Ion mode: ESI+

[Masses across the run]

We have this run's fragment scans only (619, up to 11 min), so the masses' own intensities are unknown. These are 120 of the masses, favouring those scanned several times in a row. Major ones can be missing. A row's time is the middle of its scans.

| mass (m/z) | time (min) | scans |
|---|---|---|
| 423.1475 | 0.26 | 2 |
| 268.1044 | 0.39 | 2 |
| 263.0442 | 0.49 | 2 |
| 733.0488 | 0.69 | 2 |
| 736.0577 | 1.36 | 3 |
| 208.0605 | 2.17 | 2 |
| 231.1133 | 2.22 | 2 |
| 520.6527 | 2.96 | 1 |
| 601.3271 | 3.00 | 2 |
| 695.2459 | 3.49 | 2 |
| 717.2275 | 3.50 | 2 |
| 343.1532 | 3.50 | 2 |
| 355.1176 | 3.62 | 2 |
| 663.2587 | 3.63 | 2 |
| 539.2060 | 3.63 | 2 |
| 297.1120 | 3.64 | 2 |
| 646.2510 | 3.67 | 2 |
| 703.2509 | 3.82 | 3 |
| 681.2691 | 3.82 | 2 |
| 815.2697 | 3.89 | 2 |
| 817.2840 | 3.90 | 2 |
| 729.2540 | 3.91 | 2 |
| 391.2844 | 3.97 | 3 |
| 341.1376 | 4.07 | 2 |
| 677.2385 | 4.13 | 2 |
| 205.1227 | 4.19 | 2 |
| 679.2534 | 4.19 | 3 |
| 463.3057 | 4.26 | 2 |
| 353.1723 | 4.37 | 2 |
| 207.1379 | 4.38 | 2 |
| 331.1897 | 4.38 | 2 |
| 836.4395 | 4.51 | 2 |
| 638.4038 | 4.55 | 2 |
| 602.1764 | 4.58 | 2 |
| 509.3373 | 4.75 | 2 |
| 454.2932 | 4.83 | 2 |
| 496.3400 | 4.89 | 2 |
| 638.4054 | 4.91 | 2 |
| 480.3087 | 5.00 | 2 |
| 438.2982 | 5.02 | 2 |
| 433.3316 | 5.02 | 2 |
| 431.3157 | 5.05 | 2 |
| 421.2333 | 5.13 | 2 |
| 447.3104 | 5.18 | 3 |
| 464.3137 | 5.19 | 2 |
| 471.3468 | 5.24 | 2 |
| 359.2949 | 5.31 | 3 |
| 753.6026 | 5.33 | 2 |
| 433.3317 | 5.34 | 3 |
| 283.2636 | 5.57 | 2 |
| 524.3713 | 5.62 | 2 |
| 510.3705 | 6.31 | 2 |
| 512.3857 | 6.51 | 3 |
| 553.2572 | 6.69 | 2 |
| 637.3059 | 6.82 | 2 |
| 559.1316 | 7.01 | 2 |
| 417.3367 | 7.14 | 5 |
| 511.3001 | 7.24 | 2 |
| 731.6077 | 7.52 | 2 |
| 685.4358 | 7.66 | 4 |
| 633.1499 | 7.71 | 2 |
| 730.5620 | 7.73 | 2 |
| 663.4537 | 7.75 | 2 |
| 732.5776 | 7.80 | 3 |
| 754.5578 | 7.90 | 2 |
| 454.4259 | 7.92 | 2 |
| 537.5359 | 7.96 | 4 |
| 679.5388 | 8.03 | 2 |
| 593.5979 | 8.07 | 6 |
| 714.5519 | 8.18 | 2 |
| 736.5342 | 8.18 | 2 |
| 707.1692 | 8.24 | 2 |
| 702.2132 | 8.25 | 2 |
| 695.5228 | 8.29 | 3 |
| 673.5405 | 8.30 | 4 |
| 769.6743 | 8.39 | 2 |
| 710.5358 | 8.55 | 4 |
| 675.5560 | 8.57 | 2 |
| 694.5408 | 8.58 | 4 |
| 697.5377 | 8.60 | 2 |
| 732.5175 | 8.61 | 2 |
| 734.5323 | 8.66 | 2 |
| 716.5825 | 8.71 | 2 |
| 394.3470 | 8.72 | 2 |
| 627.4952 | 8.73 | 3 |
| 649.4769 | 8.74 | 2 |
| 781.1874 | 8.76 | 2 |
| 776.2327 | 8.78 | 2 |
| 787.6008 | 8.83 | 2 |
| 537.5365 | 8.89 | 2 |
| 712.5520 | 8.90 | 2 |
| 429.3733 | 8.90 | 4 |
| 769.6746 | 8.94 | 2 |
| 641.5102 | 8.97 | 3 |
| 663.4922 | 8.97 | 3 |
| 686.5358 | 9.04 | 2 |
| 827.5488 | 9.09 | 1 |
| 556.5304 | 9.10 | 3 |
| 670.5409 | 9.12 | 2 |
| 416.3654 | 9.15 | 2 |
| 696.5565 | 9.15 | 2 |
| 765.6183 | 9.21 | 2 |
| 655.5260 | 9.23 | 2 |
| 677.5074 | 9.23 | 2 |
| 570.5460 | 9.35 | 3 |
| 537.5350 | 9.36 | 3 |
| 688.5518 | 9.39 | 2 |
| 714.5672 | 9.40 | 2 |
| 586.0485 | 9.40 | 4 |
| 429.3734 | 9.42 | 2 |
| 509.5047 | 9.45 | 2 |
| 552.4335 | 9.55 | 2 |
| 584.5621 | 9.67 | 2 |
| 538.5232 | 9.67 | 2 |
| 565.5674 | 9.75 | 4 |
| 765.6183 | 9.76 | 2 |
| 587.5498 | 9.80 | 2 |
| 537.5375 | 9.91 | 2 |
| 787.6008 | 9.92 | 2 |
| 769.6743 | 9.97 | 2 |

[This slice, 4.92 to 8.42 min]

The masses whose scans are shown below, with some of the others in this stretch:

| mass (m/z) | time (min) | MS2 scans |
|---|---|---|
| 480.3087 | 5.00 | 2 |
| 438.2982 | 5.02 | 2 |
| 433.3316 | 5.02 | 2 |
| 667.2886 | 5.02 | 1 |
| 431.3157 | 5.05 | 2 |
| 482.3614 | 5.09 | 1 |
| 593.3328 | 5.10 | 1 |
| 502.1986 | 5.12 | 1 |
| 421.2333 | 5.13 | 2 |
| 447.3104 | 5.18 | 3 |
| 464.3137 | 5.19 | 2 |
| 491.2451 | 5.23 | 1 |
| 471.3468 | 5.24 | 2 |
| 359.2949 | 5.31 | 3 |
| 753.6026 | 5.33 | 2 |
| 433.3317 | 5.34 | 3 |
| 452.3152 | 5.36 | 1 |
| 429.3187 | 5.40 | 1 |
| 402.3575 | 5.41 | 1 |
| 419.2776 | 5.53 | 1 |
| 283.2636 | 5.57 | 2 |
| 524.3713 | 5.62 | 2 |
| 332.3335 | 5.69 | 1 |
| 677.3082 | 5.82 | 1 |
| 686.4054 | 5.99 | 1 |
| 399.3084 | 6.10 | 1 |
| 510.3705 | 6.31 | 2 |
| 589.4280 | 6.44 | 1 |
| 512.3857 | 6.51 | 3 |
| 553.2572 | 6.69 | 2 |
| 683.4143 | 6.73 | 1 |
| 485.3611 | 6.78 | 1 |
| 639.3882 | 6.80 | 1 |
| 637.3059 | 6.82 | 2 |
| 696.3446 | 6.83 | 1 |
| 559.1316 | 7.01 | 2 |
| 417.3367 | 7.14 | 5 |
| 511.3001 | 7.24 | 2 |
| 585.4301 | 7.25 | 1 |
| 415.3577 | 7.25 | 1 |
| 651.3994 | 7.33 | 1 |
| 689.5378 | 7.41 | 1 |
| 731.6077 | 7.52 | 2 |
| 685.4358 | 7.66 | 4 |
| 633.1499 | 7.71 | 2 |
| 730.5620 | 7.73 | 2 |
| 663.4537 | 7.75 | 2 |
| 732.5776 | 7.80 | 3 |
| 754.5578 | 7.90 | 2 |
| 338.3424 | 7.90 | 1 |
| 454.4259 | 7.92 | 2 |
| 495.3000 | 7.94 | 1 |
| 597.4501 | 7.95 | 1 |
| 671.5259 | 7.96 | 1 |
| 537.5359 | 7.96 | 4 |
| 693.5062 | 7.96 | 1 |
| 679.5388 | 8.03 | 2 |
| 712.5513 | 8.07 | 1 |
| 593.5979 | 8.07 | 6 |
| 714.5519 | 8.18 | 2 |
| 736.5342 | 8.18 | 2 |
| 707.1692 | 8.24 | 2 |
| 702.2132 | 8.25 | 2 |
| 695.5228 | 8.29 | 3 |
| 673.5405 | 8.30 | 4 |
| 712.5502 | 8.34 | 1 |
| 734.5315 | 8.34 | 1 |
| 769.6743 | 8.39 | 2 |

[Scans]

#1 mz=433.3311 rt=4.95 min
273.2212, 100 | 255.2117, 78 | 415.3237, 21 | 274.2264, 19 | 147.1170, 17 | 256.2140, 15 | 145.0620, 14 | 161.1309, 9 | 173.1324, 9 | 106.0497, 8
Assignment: [M+H-H2O]+ of C27H46O5; probably trihydroxycholestanoic acid, CC(CCCC(C)C1CCC2C3C(O)CC4CC(O)CCC4(C)C3CC(O)C12C)C(=O)O or a near isomer. Likely class: Steroids and steroid derivatives. This scan alone may not settle the call.
Fragment ions:
  273.2212: C19H29O+ (loss of C8H16O3)
  255.2117: C19H27+ (loss of C8H18O4)
  173.1324: C13H17+
  147.1170: C11H15+
Candidates, with the chance of each:
  trihydroxycholestanoic acid, CC(CCCC(C)C1CCC2C3C(O)CC4CC(O)CCC4(C)C3CC(O)C12C)C(=O)O as [M+H-H2O]+ 0.12
  3beta,7alpha-Dihydroxy-5-cholestenoate, CC(CCCC(C)C1CCC2C3C(O)C=C4CC(O)CCC4(C)C3CCC12C)C(=O)O as [M+H]+ 0.04
  3beta,4beta-dihydroxycholest-5-en-26-oate, CC(CCCC(C)C1CCC2C3CC=C4C(O)C(O)CCC4(C)C3CCC12C)C(=O)O as [M+H]+ 0.03
  none of these 0.81

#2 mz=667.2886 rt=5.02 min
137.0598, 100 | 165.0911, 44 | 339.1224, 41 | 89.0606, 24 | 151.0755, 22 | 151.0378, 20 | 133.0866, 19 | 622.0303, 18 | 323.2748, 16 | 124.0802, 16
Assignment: Fragments with one fitting formula: 133.0866 C6H13O3+.

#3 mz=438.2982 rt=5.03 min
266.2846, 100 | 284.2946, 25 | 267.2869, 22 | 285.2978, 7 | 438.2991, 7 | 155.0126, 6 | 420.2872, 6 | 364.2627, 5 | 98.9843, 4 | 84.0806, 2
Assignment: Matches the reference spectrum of LPE O-16:1: C21H44NO6P, ion [M+H]+. The chain is known only by its carbons and double bonds. Compound class: ether lysophosphatidylethanolamine.
Fragment ions:
  438.2991: precursor
  420.2872: C21H43NO5P+ (loss of H2O)
  364.2627: C18H39NO4P+ (loss of C3H6O2)
  284.2946: C18H38NO+ (loss of C3H7O5P)
  266.2846: C18H36N+ (loss of C3H9O6P)
  98.9843: H4O4P+
  84.0806: C5H10N+

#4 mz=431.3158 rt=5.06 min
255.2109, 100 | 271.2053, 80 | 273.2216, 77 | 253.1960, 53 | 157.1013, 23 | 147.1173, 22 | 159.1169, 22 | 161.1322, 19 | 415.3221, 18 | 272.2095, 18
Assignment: Ion formula C27H43O4+; adduct and structure open.
Fragment ions:
  273.2216: C19H29O+ (loss of C8H14O3)
  271.2053: C19H27O+ (loss of C8H16O3)
  255.2109: C19H27+ (loss of C8H16O4)
  253.1960: C19H25+ (loss of C8H18O4)
  161.1322: C12H17+
  159.1169: C12H15+
  157.1013: C12H13+
  147.1173: C11H15+

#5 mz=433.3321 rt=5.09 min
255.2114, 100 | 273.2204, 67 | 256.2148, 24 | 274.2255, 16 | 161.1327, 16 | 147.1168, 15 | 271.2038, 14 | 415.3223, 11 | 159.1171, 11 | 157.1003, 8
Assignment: Likely formula C27H44O4 ([M+H]+, ion C27H45O4+).
Fragment ions:
  415.3223: C27H43O3+ (loss of H2O)
  273.2204: C19H29O+ (loss of C8H16O3)
  255.2114: C19H27+ (loss of C8H18O4)
  161.1327: C12H17+
  159.1171: C12H15+
  157.1003: C12H13+
  147.1168: C11H15+

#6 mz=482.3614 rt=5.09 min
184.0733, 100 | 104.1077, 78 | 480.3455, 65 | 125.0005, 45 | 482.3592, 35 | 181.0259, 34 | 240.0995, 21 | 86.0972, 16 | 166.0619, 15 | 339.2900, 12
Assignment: Probably LPC O-16:0, C24H52NO6P, as [M+H]+.
Fragment ions:
  482.3592: precursor
  339.2900: C21H39O3+
  240.0995: C8H19NO5P+
  184.0733: C5H15NO4P+
  181.0259: C5H10O5P+
  166.0619: C5H13NO3P+
  125.0005: C2H6O4P+
  104.1077: C5H14NO+
  86.0972: C5H12N+

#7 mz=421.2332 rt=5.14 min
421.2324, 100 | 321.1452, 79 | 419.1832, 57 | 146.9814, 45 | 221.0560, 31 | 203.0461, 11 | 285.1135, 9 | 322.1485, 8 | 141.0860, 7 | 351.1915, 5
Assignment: Likely formula C18H39O7P ([M+Na]+, ion C18H39NaO7P+). Likely class: Organic phosphoric acids and derivatives.
Fragment ions:
  421.2324: precursor
  351.1915: C14H33NaO6P+ (loss of C4H6O)
  321.1452: C12H27NaO6P+ (loss of C6H12O)
  221.0560: C6H15NaO5P+
  146.9814: C2H5NaO4P+
Candidates for C18H39O7P [M+Na]+, with the chance of each:
  Tri(butoxyethyl)phosphate, CCCCOCCOP(=O)(OCCOCCCC)OCCOCCCC 0.17
  none of these 0.83

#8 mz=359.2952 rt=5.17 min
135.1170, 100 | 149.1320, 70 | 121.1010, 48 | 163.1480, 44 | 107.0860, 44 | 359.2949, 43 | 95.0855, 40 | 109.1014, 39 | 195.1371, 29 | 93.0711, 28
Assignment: [M+H-H2O]+ of C24H40O3; a weak lead is Lithocholic acid, CC(CCC(=O)O)C1CCC2C3CCC4CC(O)CCC4(C)C3CCC12C or something close to it. Likely class: Steroids and steroid derivatives.
Fragment ions:
  359.2949: precursor
  163.1480: C12H19+ (loss of C12H20O2)
  149.1320: C11H17+
  135.1170: C10H15+
  121.1010: C9H13+
  109.1014: C8H13+
  107.0860: C8H11+
  95.0855: C7H11+
Candidates for C24H40O3 [M+H-H2O]+, with the chance of each:
  Lithocholic acid, CC(CCC(=O)O)C1CCC2C3CCC4CC(O)CCC4(C)C3CCC12C 0.47
  CC(CCC(=O)O)C1CCC2C3CCC4CCCC(O)C4(C)C3CCC12C 0.04
  CC(CCC1CCC2C3CCC4CC(O)CCC4(C)C3CCC12C)C(=O)O 0.03
  none of these 0.46

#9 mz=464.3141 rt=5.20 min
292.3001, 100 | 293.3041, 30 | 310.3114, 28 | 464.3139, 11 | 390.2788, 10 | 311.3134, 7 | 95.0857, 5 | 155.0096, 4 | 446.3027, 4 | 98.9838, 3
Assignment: Likely formula C23H46NO6P ([M+H]+, ion C23H47NO6P+).
Fragment ions:
  464.3139: precursor
  446.3027: C23H45NO5P+ (loss of H2O)
  310.3114: C20H40NO+ (loss of C3H7O5P)
  292.3001: C20H38N+ (loss of C3H9O6P)
  155.0096: C3H8O5P+
  95.0857: C7H11+
Candidates for C23H46NO6P [M+H]+, with the chance of each:
  CCCCCC=CCC=CCCCCCCCCNCCOP(=O)(O)OCC(O)CO (in silico) 0.14
  none of these 0.86

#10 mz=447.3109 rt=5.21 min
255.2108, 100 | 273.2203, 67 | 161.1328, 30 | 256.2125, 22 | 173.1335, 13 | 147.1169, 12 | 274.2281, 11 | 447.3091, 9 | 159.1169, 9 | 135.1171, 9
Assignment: Likely formula C27H42O5 ([M+H]+, ion C27H43O5+). Likely class: Steroids and steroid derivatives.
Fragment ions:
  447.3091: precursor
  255.2108: C19H27+ (loss of C8H16O5)
  173.1335: C13H17+
  161.1328: C12H17+
  159.1169: C12H15+
  147.1169: C11H15+
  135.1171: C10H15+

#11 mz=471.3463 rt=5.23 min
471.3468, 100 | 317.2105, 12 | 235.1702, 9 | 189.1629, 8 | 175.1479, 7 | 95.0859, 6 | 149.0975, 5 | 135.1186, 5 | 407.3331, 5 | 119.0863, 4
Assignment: [M+H]+ of C30H46O4, probably enoxolone, CC1(C(=O)O)CCC2(C)CCC3(C)C(=CC(=O)C4C5(C)CCC(O)C(C)(C)C5CCC43C)C2C1.
Fragment ions:
  471.3468: precursor
  317.2105: C20H29O3+ (loss of C10H18O)
  235.1702: C15H23O2+
  189.1629: C14H21+
  175.1479: C13H19+
  119.0863: C9H11+
  95.0859: C7H11+
Candidates for C30H46O4 [M+H]+, with the chance of each:
  enoxolone, CC1(C(=O)O)CCC2(C)CCC3(C)C(=CC(=O)C4C5(C)CCC(O)C(C)(C)C5CCC43C)C2C1 0.83
  none of these 0.17

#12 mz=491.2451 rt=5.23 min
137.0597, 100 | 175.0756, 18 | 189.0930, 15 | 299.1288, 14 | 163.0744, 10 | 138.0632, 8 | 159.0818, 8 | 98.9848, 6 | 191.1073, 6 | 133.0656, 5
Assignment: Best ion formula, uncertain: C30H35O6+.
Fragment ions:
  299.1288: C18H19O4+ (loss of C12H16O2)
  191.1073: C12H15O2+
  175.0756: C11H11O2+
  137.0597: C8H9O2+
  133.0656: C9H9O+

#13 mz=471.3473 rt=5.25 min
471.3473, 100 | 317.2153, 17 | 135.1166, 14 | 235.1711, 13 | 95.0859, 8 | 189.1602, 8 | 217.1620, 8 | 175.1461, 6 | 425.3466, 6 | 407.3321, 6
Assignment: Ion formula C30H47O4+; adduct and structure open. This scan alone may not settle the call.

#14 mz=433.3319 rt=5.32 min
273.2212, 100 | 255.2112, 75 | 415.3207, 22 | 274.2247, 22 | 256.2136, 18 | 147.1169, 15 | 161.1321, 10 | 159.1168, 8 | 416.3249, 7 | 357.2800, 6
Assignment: Ion formula C27H45O4+; adduct and structure open.
Fragment ions:
  415.3207: C27H43O3+ (loss of H2O)
  357.2800: C24H37O2+ (loss of C3H8O2)
  273.2212: C19H29O+ (loss of C8H16O3)
  255.2112: C19H27+ (loss of C8H18O4)
  161.1321: C12H17+
  159.1168: C12H15+
  147.1169: C11H15+

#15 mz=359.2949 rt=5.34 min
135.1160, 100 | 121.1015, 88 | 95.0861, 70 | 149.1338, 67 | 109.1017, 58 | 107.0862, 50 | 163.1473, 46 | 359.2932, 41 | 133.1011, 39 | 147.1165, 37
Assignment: Tentatively Lithocholic acid, CC(CCC(=O)O)C1CCC2C3CCC4CC(O)CCC4(C)C3CCC12C (C24H40O3, [M+H-H2O]+). Likely class: Steroids and steroid derivatives.
Fragment ions:
  359.2932: precursor
  163.1473: C12H19+ (loss of C12H20O2)
  147.1165: C11H15+
  135.1160: C10H15+
  133.1011: C10H13+
  121.1015: C9H13+
  109.1017: C8H13+
  107.0862: C8H11+
  95.0861: C7H11+
Candidates for C24H40O3 [M+H-H2O]+, with the chance of each:
  Lithocholic acid, CC(CCC(=O)O)C1CCC2C3CCC4CC(O)CCC4(C)C3CCC12C 0.59
  CC(CCC(=O)O)C1CCC2C3CCC4CCCC(O)C4(C)C3CCC12C 0.04
  7alpha-Hydroxy-5beta-cholan-24-oic Acid, CC(CCC(=O)O)C1CCC2C3C(O)CC4CCCCC4(C)C3CCC12C 0.03
  none of these 0.34

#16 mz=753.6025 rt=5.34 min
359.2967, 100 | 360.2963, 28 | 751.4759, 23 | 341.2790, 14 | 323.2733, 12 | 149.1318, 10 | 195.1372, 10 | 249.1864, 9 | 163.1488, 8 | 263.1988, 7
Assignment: Elutes with scan 8, and the two masses fit one molecule, C24H40O3, as [M+H-H2O]+ there and [2M+H]+ here. The ion is then C48H81O6+.

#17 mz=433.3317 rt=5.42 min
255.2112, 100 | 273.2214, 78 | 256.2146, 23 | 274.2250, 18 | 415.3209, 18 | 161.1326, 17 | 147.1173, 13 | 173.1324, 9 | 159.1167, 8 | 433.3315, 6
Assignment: Ion formula C27H45O4+; adduct and structure open.
Fragment ions:
  433.3315: precursor
  415.3209: C27H43O3+ (loss of H2O)
  273.2214: C19H29O+ (loss of C8H16O3)
  255.2112: C19H27+ (loss of C8H18O4)
  173.1324: C13H17+
  161.1326: C12H17+
  159.1167: C12H15+
  147.1173: C11H15+

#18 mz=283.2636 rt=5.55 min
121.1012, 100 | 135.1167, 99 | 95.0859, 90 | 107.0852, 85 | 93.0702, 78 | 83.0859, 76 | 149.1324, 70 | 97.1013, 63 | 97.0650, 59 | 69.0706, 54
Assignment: Likely formula C18H34O2 ([M+H]+, ion C18H35O2+). Likely class: Fatty Acyls.
Fragment ions:
  149.1324: C11H17+
  135.1167: C10H15+
  121.1012: C9H13+
  107.0852: C8H11+
  97.1013: C7H13+ (loss of C11H22O2)
  97.0650: C6H9O+ (loss of C12H26O)
  95.0859: C7H11+ (loss of C11H24O2)
  93.0702: C7H9+
  83.0859: C6H11+
  69.0706: C5H9+

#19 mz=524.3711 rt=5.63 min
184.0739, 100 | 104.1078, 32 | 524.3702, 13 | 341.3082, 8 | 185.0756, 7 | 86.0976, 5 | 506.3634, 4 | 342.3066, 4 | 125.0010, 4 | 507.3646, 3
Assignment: Lipid: LPC 18:0 (C26H54NO7P, [M+H]+). The spectrum gives chain length, not branching or attachment site.
Fragment ions:
  524.3702: precursor
  184.0739: C5H15NO4P+
  104.1078: C5H14NO+

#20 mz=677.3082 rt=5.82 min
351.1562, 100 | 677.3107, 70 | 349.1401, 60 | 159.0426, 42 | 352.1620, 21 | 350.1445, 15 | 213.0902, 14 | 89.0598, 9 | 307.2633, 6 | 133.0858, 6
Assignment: Fragments with one fitting formula: 133.0858 C6H13O3+, 89.0598 C4H9O2+.

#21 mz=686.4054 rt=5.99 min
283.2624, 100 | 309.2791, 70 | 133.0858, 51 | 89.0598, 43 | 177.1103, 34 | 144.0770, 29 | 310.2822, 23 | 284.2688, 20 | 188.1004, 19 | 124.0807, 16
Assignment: Fragments with one fitting formula: 144.0770 C5H10N3O2+, 133.0858 C6H13O3+, 89.0598 C4H9O2+.

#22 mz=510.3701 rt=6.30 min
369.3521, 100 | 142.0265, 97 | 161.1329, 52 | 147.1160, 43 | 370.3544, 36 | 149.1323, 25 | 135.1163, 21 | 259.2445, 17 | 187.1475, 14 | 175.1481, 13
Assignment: [M+H]+ of C29H52NO4P; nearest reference CC(C)CCCC(C)C1CCC2C3CC=C4CC(OP(=O)(O)OCCN)CCC4(C)C3CCC12C, or a close isomer.
Fragment ions:
  369.3521: C27H45+ (loss of C2H8NO4P)
  187.1475: C14H19+
  175.1481: C13H19+
  161.1329: C12H17+
  149.1323: C11H17+
  147.1160: C11H15+
  142.0265: C2H9NO4P+
  135.1163: C10H15+

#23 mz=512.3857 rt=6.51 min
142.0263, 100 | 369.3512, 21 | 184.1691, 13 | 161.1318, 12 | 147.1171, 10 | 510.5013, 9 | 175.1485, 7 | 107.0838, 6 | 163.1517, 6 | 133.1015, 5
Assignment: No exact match. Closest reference: a known compound, CC(C)CCCC(C)C1CCC2C3CC=C4CC(OP(=O)(O)OCCN)CCC4(C)C3CCC12C ([M+H]+ 510.3707), shifted by +2.0157 (+H2). So [M+H]+ of C29H54NO4P. Treat the relationship as a lead only.
Fragment ions:
  369.3512: C27H45+
  175.1485: C13H19+
  161.1318: C12H17+
  147.1171: C11H15+
  142.0263: C2H9NO4P+
  133.1015: C10H13+

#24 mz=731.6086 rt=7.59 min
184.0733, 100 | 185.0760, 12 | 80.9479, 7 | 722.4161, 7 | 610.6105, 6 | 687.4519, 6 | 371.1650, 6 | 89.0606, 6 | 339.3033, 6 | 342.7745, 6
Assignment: Level 3: SM 36:1;O2 | C41H83N2O6P | [M+H]+. Sum composition; the individual chains are not resolved.
Fragment ions:
  184.0733: C5H15NO4P+

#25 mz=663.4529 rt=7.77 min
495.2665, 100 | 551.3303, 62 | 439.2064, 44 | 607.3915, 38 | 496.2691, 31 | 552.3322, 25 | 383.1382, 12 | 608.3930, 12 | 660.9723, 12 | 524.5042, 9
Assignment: C42H63O4P, seen as [M+H]+. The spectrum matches Tris(2,4-di-tert-butylphenyl)phosphate, CC(C)(C)c1ccc(OP(=O)(Oc2ccc(C(C)(C)C)cc2C(C)(C)C)Oc2ccc(C(C)(C)C)cc2C(C)(C)C)c(C(C)(C)C)c1 (MSI level 2). No standard was run, so an isomer is possible.
Fragment ions:
  607.3915: C38H56O4P+ (loss of C4H8)
  551.3303: C34H48O4P+ (loss of C8H16)
  495.2665: C30H40O4P+ (loss of C12H24)

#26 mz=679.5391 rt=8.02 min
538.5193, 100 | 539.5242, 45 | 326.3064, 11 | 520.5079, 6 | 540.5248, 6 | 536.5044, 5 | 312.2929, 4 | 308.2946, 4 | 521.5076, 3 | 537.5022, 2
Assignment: Likely formula C36H75N2O7P ([M+H]+, ion C36H76N2O7P+). Likely class: Organic phosphoric acids and derivatives.
Fragment ions:
  538.5193: C34H68NO3+ (loss of C2H8NO4P)
  536.5044: C34H66NO3+
  520.5079: C34H66NO2+
  326.3064: C20H40NO2+

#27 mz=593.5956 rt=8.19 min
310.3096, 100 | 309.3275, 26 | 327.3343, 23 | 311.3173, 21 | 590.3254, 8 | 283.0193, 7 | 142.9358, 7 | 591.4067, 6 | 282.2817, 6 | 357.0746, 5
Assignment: [M+H]+ of C38H76N2O2; a weak lead is CCCCCCCCCCCCCCCCCC(=O)NCCNC(=O)CCCCCCCCCCCCCCCCC or something close to it. This scan alone may not settle the call.
Fragment ions:
  310.3096: C20H40NO+
  309.3275: C20H41N2+

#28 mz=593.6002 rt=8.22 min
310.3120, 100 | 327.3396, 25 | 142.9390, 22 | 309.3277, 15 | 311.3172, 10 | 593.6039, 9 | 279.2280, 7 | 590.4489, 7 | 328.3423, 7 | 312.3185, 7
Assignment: [M+H]+ of C38H76N2O2; a weak lead is CCCCCCCCCCCCCCCCCC(=O)NCCNC(=O)CCCCCCCCCCCCCCCCC or something close to it. This scan alone may not settle the call.
Fragment ions:
  593.6039: precursor
  310.3120: C20H40NO+
  309.3277: C20H41N2+

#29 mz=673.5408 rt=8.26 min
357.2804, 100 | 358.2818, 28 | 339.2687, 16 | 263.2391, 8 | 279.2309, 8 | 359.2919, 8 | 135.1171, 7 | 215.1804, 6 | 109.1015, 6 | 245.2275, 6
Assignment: Best ion formula, uncertain: C42H73O6+.
Fragment ions:
  357.2804: C24H37O2+
  339.2687: C24H35O+
  279.2309: C18H31O2+
  245.2275: C18H29+
  215.1804: C16H23+
  135.1171: C10H15+
  109.1015: C8H13+
Candidates for C42H72O6 [M+H]+, with the chance of each:
  CCCCCCC(O)CC=CCCCCCCCC(=O)OC1CCC2(C)C(CCC3C2CC(O)C2(C)C(C(C)CCC(=O)O)CCC32)C1 (in silico) 0.07
  CCCCCCC(O)CC=CCCCCCCCC(=O)OC1CCC2(C)C(C1)CC(O)C1C2CCC2(C)C(C(C)CCC(=O)O)CCC12 (in silico) 0.04
  none of these 0.89

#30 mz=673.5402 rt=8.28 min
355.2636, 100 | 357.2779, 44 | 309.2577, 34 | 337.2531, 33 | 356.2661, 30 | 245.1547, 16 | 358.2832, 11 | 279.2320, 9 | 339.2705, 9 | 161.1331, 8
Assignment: Likely formula C42H72O6 ([M+H]+, ion C42H73O6+).
Fragment ions:
  357.2779: C24H37O2+
  355.2636: C24H35O2+
  337.2531: C24H33O+
  309.2577: C23H33+
  279.2320: C18H31O2+
  245.1547: C16H21O2+
  161.1331: C12H17+
Candidates for C42H72O6 [M+H]+, with the chance of each:
  CCCCCCC(O)CCCCCCCCCCC(=O)OC1CCC2(C)C(CCC3C2CC(=O)C2(C)C(C(C)CCC(=O)O)CCC32)C1 (in silico) 0.09
  CCCCCCCCC=CCCCCCCCC(=O)OC1CCC2(C)C(C1)CC(O)C1C2CC(O)C2(C)C(C(C)CCC(=O)O)CCC12 0.07
  none of these 0.84

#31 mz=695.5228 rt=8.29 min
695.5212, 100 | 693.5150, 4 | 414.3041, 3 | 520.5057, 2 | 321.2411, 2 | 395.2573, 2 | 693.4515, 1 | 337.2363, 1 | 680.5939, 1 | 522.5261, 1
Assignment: Elutes with scan 30, and the two masses fit one molecule, C42H72O6, as [M+H]+ there and [M+Na]+ here. So this ion is probably C42H72NaO6+.

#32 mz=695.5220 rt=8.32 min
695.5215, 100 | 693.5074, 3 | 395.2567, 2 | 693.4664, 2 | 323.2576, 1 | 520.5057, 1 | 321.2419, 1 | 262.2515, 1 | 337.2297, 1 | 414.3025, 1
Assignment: Elutes with scan 30, and the two masses fit one molecule, C42H72O6, as [M+H]+ there and [M+Na]+ here. The ion is then C42H72NaO6+.

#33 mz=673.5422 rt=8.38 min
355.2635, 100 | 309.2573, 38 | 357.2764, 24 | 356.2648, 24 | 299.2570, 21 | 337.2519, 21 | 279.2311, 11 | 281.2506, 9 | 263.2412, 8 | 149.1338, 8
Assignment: [M+H]+ of C42H72O6; a weak lead is CCCCCCCCC=CCCCCCCCC(=O)OC1CCC2(C)C(C1)CC(O)C1C2CC(O)C2(C)C(C(C)CCC(=O)O)CCC12 or something close to it. Likely class: Steroids and steroid derivatives. This scan alone may not settle the call.
Fragment ions:
  355.2635: C24H35O2+
  337.2519: C24H33O+
  309.2573: C23H33+
  279.2311: C18H31O2+

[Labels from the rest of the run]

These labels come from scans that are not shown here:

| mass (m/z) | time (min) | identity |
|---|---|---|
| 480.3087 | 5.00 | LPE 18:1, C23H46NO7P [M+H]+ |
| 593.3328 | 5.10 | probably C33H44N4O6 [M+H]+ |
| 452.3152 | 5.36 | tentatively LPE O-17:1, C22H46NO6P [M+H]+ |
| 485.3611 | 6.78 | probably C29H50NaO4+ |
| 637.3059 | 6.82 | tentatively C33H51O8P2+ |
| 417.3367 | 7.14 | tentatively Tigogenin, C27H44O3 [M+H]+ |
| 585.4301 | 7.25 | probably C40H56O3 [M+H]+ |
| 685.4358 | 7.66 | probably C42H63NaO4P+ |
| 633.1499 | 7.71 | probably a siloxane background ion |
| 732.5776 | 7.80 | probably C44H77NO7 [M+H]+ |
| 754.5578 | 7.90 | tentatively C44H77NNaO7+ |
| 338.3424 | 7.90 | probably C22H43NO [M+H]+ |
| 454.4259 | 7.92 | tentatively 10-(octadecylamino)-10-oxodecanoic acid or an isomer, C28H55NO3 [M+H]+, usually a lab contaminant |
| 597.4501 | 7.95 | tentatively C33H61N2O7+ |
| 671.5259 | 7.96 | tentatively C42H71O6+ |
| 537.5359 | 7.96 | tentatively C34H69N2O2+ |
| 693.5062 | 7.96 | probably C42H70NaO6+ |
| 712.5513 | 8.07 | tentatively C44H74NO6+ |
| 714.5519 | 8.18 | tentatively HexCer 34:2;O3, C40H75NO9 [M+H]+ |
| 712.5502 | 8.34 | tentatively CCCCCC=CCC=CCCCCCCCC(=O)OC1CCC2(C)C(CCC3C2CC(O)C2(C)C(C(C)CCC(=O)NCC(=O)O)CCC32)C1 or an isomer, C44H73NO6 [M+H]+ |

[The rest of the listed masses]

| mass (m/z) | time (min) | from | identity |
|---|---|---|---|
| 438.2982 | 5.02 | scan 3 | putatively LPE O-16:1, C21H44NO6P [M+H]+ |
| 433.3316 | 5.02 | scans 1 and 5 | likely trihydroxycholestanoic acid or an isomer, C27H46O5 [M+H-H2O]+ |
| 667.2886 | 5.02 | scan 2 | unassigned |
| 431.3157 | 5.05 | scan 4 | C27H43O4+ |
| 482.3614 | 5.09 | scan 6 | likely LPC O-16:0, C24H52NO6P [M+H]+ |
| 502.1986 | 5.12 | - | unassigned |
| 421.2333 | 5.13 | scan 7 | probably C18H39O7P [M+Na]+ |
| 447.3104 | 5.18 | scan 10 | probably C27H42O5 [M+H]+ |
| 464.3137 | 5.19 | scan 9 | probably C23H46NO6P [M+H]+ |
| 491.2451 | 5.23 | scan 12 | tentatively C30H35O6+ |
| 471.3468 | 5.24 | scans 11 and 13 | likely enoxolone, C30H46O4 [M+H]+ |
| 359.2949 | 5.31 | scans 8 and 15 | tentatively Lithocholic acid or an isomer, C24H40O3 [M+H-H2O]+ |
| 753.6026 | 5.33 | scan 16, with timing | probably [2M+H]+ of the molecule that gives 359.2949 (tentatively Lithocholic acid or an isomer) |
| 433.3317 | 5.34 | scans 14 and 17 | C27H45O4+ |
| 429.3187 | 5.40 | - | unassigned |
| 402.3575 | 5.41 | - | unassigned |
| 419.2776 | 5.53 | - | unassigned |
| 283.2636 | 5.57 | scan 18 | probably C18H34O2 [M+H]+ |
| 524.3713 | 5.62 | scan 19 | LPC 18:0, C26H54NO7P [M+H]+ |
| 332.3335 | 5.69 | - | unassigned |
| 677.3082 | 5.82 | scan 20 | unassigned |
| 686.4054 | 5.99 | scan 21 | unassigned |
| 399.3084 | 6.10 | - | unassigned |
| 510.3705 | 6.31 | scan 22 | tentatively CC(C)CCCC(C)C1CCC2C3CC=C4CC(OP(=O)(O)OCCN)CCC4(C)C3CCC12C or an isomer, C29H52NO4P [M+H]+ |
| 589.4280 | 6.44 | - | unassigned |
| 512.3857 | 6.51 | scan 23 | probably C29H54NO4P [M+H]+ |
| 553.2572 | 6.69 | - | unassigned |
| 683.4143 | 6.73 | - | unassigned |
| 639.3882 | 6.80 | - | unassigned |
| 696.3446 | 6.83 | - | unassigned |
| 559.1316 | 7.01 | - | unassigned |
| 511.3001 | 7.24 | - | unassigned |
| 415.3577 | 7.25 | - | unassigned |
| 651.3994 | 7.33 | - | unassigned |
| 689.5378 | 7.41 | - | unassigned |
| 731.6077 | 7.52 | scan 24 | SM 36:1;O2, C41H83N2O6P [M+H]+ |
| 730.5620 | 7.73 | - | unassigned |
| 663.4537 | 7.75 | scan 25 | putatively Tris(2,4-di-tert-butylphenyl)phosphate, C42H63O4P [M+H]+, usually a lab contaminant |
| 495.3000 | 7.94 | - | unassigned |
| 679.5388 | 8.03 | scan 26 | probably C36H75N2O7P [M+H]+ |
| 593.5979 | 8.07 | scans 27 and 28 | tentatively CCCCCCCCCCCCCCCCCC(=O)NCCNC(=O)CCCCCCCCCCCCCCCCC or an isomer, C38H76N2O2 [M+H]+, usually a lab contaminant |
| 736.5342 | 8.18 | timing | probably [M+Na]+ of the molecule that gives 714.5519 (tentatively HexCer 34:2;O3) |
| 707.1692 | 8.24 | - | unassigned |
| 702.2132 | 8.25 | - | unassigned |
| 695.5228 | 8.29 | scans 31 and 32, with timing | probably [M+Na]+ of the molecule that gives 673.5405 (C42H72O6) |
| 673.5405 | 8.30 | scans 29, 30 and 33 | tentatively CCCCCCCCC=CCCCCCCCC(=O)OC1CCC2(C)C(C1)CC(O)C1C2CC(O)C2(C)C(C(C)CCC(=O)O)CCC12 or an isomer, C42H72O6 [M+H]+ |
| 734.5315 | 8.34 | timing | probably [M+Na]+ of the molecule that gives 712.5502 (C44H73NO6) |
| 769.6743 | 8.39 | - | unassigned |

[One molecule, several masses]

- At 5.31 min, 2 masses probably come from one molecule, tentatively Lithocholic acid or an isomer (C24H40O3): 359.2949 [M+H-H2O]+ and 753.6026 [2M+H]+.
- At 8.18 min, 2 masses probably come from one molecule, tentatively HexCer 34:2;O3 (C40H75NO9): 714.5519 [M+H]+ and 736.5342 [M+Na]+.
- At 8.30 min, 2 masses probably come from one molecule, tentatively CCCCCCCCC=CCCCCCCCC(=O)OC1CCC2(C)C(C1)CC(O)C1C2CC(O)C2(C)C(C(C)CCC(=O)O)CCC12 or an isomer (C42H72O6): 673.5405 [M+H]+ and 695.5228 [M+Na]+.
- At 8.34 min, 2 masses probably come from one molecule, tentatively CCCCCC=CCC=CCCCCCCCC(=O)OC1CCC2(C)C(CCC3C2CC(O)C2(C)C(C(C)CCC(=O)NCC(=O)O)CCC32)C1 or an isomer (C44H73NO6): 712.5502 [M+H]+ and 734.5315 [M+Na]+.